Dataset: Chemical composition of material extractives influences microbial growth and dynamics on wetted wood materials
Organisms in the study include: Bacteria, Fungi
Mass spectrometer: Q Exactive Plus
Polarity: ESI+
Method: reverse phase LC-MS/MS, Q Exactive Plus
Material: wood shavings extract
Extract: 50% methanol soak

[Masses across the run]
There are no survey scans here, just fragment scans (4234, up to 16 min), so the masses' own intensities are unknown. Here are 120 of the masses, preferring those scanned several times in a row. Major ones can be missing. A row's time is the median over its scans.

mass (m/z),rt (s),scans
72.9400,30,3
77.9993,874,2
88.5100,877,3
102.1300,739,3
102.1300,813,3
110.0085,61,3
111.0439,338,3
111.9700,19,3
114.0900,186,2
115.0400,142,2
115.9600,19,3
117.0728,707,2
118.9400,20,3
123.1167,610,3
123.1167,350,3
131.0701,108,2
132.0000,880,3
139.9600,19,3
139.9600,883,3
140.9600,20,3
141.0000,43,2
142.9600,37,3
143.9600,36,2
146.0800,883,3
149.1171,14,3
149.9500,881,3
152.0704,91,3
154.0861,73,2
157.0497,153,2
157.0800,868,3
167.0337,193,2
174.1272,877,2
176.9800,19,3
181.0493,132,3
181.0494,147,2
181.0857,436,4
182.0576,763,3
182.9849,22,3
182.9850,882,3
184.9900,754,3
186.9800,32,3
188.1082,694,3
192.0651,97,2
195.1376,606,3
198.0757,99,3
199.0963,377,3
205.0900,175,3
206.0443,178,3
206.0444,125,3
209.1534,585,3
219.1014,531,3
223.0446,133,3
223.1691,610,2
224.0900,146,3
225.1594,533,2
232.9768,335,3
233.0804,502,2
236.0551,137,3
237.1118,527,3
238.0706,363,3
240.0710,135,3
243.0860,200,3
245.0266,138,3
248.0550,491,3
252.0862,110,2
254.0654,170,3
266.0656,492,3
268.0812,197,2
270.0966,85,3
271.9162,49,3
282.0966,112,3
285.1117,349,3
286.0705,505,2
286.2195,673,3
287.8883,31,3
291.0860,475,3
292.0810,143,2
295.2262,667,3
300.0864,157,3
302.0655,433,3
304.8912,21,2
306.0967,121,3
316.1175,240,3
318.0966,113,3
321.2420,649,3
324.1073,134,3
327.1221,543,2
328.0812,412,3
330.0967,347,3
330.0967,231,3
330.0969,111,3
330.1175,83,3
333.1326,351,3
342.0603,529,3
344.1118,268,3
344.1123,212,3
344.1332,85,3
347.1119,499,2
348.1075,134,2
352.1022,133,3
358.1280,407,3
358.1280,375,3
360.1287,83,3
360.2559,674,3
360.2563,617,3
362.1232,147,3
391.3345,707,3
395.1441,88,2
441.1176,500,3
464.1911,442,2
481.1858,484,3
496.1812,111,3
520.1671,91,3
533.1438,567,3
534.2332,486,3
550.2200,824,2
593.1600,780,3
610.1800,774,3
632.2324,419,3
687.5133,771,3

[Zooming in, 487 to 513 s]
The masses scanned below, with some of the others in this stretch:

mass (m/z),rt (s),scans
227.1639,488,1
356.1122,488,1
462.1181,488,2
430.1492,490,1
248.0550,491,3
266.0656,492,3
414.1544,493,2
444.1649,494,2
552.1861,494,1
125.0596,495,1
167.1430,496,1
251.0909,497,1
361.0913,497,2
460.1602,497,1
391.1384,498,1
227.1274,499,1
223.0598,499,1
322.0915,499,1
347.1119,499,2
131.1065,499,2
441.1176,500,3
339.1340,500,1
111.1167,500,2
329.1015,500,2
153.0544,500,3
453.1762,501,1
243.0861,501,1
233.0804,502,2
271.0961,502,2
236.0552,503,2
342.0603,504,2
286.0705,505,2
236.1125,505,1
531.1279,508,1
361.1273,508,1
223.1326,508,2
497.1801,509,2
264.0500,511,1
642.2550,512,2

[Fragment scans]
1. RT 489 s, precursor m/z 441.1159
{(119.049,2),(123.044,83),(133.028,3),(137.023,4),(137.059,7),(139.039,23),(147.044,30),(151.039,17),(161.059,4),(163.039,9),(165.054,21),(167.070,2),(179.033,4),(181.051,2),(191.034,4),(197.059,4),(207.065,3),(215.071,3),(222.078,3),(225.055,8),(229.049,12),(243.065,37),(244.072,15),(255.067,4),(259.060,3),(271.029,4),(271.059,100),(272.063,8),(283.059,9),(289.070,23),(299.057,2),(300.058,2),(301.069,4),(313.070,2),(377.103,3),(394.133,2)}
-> Ion C23H21O9+, likely [M+H]+ of C23H20O9; structure open. Likely class: Flavonoids.
Peak assignments:
  123.044 = C7H7O2+
  137.023 = C7H5O3+
  137.059 = C8H9O2+
  139.039 = C7H7O3+
  147.044 = C9H7O2+
  151.039 = C8H7O3+
  163.039 = C9H7O3+
  165.054 = C9H9O3+
  179.033 = C9H7O4+
  225.055 = C14H9O3+
  229.049 = C13H9O4+
  243.065 = C14H11O4+
  244.072 = C14H12O4+•
  271.059 = C15H11O5+
  283.059 = C16H11O5+
  289.070 = C15H13O6+

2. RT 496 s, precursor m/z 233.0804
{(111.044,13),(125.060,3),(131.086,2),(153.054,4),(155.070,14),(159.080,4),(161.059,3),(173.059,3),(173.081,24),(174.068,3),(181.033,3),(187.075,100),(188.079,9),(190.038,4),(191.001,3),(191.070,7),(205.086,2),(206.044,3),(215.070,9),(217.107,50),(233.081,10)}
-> Ion C13H13O4+, likely [M+H]+ of C13H12O4; structure open.
Peak assignments:
  111.044 = C6H7O2+
  153.054 = C8H9O3+
  187.075 = C12H11O2+
  191.070 = C11H11O3+
  215.070 = C13H11O3+
  233.081 = precursor

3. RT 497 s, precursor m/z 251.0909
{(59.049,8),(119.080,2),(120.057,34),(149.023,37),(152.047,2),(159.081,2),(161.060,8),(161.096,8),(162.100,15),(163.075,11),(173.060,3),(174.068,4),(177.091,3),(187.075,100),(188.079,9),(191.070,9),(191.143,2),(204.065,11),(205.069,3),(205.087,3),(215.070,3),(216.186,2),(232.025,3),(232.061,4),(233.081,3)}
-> Ion C13H15O5+, likely [M+H]+ of C13H14O5; structure open.
Peak assignments:
  59.049 = C3H7O+
  120.057 = C8H8O+•
  149.023 = C8H5O3+
  161.060 = C10H9O2+
  161.096 = C11H13O+
  163.075 = C10H11O2+
  187.075 = C12H11O2+
  191.070 = C11H11O3+

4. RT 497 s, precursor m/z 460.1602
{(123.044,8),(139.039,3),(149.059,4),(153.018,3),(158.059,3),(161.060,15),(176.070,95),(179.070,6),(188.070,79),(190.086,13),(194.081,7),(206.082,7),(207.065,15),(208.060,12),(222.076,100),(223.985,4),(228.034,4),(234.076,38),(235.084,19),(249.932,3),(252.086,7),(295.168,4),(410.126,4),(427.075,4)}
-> Ion formula probably C23H26NO9+.
Peak assignments:
  123.044 = C7H7O2+
  161.060 = C10H9O2+
  176.070 = C10H10NO2+
  179.070 = C10H11O3+
  188.070 = C11H10NO2+
  190.086 = C11H12NO2+
  194.081 = C10H12NO3+
  206.082 = C11H12NO3+
  207.065 = C11H11O4+
  208.060 = C10H10NO4+
  222.076 = C11H12NO4+
  234.076 = C12H12NO4+
  235.084 = C12H13NO4+•
  252.086 = C12H14NO5+

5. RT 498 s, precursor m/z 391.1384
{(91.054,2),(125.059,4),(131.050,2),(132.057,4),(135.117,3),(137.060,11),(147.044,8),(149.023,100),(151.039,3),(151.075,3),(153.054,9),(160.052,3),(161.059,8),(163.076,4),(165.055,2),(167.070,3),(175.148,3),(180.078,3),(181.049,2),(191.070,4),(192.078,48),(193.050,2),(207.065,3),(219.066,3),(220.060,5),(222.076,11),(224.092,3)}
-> Ion C20H23O8+, likely [M+H]+ of C20H22O8; structure open.
Peak assignments:
  137.060 = C8H9O2+
  147.044 = C9H7O2+
  149.023 = C8H5O3+
  153.054 = C8H9O3+
  161.059 = C10H9O2+
  191.070 = C11H11O3+
  192.078 = C11H12O3+•

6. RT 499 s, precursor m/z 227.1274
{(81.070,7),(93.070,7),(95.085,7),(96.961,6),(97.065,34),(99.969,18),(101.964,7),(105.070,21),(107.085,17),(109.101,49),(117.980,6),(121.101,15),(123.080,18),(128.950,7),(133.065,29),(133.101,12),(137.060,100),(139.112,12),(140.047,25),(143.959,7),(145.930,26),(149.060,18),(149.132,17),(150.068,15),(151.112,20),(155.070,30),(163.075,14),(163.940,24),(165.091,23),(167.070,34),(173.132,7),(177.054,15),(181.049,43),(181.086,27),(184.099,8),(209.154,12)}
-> Ion C12H19O4+, likely [M+H]+ of C12H18O4; structure open.
Peak assignments:
  81.070 = C6H9+
  93.070 = C7H9+
  95.085 = C7H11+
  97.065 = C6H9O+
  105.070 = C8H9+
  107.085 = C8H11+
  109.101 = C8H13+
  121.101 = C9H13+
  123.080 = C8H11O+
  133.065 = C9H9O+
  133.101 = C10H13+
  137.060 = C8H9O2+
  139.112 = C9H15O+
  140.047 = C7H8O3+•
  149.060 = C9H9O2+
  149.132 = C11H17+
  150.068 = C9H10O2+•
  151.112 = C10H15O+
  155.070 = C8H11O3+
  163.075 = C10H11O2+
  165.091 = C10H13O2+
  167.070 = C9H11O3+
  181.086 = C10H13O3+

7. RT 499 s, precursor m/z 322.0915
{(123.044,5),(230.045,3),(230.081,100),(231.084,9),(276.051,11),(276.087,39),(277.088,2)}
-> [M+H]+ of C15H15NO7, probably Salfredin A4, CC(C(=O)O)C1Cc2c(cc3c(c2O)CN(CC(=O)O)C3=O)O1.
Peak assignments:
  123.044 = C7H7O2+
  230.081 = C13H12NO3+
  276.051 = C13H10NO6+
  276.087 = C14H14NO5+
Possible structures for C15H15NO7 [M+H]+ (probability):
  Salfredin A4, CC(C(=O)O)C1Cc2c(cc3c(c2O)CN(CC(=O)O)C3=O)O1 (0.70)
  something else (0.30)

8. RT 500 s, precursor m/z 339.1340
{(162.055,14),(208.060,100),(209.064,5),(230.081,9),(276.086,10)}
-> Ion formula probably C19H19N2O4+.
Peak assignments:
  162.055 = C9H8NO2+
  208.060 = C10H10NO4+
  230.081 = C13H12NO3+

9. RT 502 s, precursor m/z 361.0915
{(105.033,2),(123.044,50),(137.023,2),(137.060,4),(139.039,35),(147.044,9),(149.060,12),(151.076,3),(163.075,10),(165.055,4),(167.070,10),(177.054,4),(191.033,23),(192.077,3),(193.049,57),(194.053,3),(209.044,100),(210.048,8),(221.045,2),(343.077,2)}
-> Ion C18H17O8+, likely [M+H]+ of C18H16O8; structure open.
Peak assignments:
  123.044 = C7H7O2+
  139.039 = C7H7O3+
  147.044 = C9H7O2+
  149.060 = C9H9O2+
  163.075 = C10H11O2+
  167.070 = C9H11O3+
  191.033 = C10H7O4+
  193.049 = C10H9O4+
  209.044 = C10H9O5+

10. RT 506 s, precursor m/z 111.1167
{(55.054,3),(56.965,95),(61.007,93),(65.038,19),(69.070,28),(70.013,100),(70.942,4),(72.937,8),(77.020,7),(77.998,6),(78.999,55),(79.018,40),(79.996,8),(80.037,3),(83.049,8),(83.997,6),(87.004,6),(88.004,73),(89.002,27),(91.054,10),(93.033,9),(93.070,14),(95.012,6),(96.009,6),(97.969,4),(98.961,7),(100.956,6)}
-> Ion formula probably C8H15+. This spectrum alone may not be enough to confirm it. Some main peaks are unassigned, so the spectrum may be mixed.

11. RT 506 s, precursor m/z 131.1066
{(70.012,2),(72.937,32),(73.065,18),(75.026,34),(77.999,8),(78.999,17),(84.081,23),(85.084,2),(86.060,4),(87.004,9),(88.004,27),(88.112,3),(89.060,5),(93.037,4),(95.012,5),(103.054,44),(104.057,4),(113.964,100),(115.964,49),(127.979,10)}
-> By mass alone: 89.060 C4H9O2+, 84.081 C5H10N+. Often a marker: 84.081 (lysine or pipecolate immonium); isomers are possible. Formula: undetermined. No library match.

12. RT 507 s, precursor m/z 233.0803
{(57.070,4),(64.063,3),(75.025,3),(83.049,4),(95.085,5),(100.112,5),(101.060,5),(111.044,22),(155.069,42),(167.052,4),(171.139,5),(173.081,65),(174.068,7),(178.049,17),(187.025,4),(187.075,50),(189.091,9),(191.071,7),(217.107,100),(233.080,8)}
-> Ion formula C13H13O4+; adduct and structure open. This scan alone may not settle the call.

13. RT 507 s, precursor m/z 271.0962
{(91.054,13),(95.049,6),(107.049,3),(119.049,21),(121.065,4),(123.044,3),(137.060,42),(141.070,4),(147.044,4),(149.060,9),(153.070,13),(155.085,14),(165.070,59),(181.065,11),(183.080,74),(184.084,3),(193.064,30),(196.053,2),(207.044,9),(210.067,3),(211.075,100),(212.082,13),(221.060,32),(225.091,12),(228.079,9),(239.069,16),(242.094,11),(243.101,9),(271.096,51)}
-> [M+H]+ of C16H14O4; a weak lead is COc1cc(C=Cc2ccc(O)c(C=O)c2)ccc1O or something close to it. Likely class: Stilbenes.
Peak assignments:
  91.054 = C7H7+
  95.049 = C6H7O+
  119.049 = C8H7O+
  137.060 = C8H9O2+
  147.044 = C9H7O2+
  149.060 = C9H9O2+
  153.070 = C12H9+
  155.085 = C12H11+
  165.070 = C13H9+
  181.065 = C13H9O+
  183.080 = C13H11O+
  193.064 = C14H9O+
  211.075 = C14H11O2+
  212.082 = C14H12O2+•
  221.060 = C15H9O2+
  225.091 = C15H13O2+
  239.069 = C15H11O3+
  242.094 = C15H14O3+•
  243.101 = C15H15O3+
  271.096 = precursor
Possible structures for C16H14O4 [M+H]+ (probability):
  COc1cc(C=Cc2ccc(O)c(C=O)c2)ccc1O (0.12)
  COc1cc(C=Cc2ccc(O)cc2)cc(C=O)c1O (in silico) (0.05)
  something else (0.83)

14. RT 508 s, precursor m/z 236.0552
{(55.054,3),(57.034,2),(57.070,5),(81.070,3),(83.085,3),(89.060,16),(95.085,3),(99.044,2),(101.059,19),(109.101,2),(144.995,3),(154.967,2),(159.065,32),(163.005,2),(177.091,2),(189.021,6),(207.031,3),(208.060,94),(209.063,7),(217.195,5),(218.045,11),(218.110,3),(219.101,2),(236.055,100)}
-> Ion C11H10NO5+, likely [M+H]+ of C11H9NO5; structure open.
Peak assignments:
  208.060 = C10H10NO4+
  218.045 = C11H8NO4+
  236.055 = precursor

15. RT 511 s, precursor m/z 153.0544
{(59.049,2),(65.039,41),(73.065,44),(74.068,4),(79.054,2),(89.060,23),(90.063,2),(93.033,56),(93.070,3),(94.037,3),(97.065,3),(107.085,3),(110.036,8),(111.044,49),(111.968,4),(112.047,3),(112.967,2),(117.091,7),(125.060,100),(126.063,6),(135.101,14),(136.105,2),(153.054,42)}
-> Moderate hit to Vanillin, COc1cc(C=O)ccc1O; C8H8O3 as [M+H]+. The formula is firmer than the structure. Alternative with the same formula: 3-Methylsalicylic acid (Cc1cccc(C(=O)O)c1O). Belongs to Benzenoids / Phenols.
Peak assignments:
  65.039 = C5H5+
  93.033 = C6H5O+
  111.044 = C6H7O2+
  125.060 = C7H9O2+
  153.054 = precursor

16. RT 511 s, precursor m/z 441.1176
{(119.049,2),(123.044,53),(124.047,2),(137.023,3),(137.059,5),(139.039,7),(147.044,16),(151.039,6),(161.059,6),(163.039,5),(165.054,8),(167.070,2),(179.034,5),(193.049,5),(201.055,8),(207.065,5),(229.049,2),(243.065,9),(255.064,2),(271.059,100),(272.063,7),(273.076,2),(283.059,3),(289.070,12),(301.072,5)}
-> Ion C23H21O9+, likely [M+H]+ of C23H20O9; structure open. Likely class: Flavonoids.
Peak assignments:
  123.044 = C7H7O2+
  137.059 = C8H9O2+
  139.039 = C7H7O3+
  147.044 = C9H7O2+
  151.039 = C8H7O3+
  161.059 = C10H9O2+
  163.039 = C9H7O3+
  165.054 = C9H9O3+
  179.034 = C9H7O4+
  193.049 = C10H9O4+
  201.055 = C12H9O3+
  207.065 = C11H11O4+
  243.065 = C14H11O4+
  271.059 = C15H11O5+
  289.070 = C15H13O6+

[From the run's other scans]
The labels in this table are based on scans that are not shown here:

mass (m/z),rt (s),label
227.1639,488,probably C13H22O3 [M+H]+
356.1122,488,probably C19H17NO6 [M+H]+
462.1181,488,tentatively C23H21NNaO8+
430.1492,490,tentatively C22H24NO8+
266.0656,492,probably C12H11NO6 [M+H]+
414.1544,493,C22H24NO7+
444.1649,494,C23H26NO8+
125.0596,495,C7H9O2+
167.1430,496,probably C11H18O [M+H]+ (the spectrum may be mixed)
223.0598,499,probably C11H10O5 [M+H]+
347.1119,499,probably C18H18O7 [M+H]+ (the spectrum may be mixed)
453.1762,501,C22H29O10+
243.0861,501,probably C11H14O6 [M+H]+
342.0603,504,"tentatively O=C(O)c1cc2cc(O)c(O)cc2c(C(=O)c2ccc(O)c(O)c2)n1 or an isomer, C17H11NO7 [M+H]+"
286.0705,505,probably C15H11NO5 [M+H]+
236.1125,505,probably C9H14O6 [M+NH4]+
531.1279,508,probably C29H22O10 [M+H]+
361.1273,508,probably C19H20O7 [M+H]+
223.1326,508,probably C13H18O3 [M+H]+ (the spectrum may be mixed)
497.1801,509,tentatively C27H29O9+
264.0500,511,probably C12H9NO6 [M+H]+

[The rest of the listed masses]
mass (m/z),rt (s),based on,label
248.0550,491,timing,probably [M+H-H2O]+ of the molecule that gives 266.0656 (C12H11NO6)
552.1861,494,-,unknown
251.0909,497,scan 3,probably C13H14O5 [M+H]+
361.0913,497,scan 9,probably C18H16O8 [M+H]+
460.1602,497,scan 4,tentatively C23H26NO9+
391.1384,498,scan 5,probably C20H22O8 [M+H]+
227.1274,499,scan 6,probably C12H18O4 [M+H]+
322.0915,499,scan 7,"likely Salfredin A4, C15H15NO7 [M+H]+"
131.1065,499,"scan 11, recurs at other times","unknown (perhaps background, or a peak's tail)"
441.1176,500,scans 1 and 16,probably C23H20O9 [M+H]+
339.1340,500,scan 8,tentatively C19H19N2O4+
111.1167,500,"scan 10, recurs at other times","tentatively C8H15+ (the spectrum may be mixed) (perhaps background, or a peak's tail)"
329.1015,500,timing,probably [M+H-H2O]+ of the molecule that gives 347.1119 (C18H18O7)
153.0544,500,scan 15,"tentatively Vanillin or an isomer, C8H8O3 [M+H]+"
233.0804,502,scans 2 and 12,probably C13H12O4 [M+H]+
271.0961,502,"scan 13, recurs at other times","tentatively COc1cc(C=Cc2ccc(O)c(C=O)c2)ccc1O or an isomer, C16H14O4 [M+H]+ (perhaps background, or a peak's tail)"
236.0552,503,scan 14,probably C11H9NO5 [M+H]+
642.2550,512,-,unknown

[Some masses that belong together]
- At 492 s, 2 masses probably come from one molecule, C12H11NO6: 266.0656 [M+H]+ and 248.0550 [M+H-H2O]+.
- At 499 s, 2 masses probably come from one molecule, C18H18O7: 347.1119 [M+H]+ and 329.1015 [M+H-H2O]+.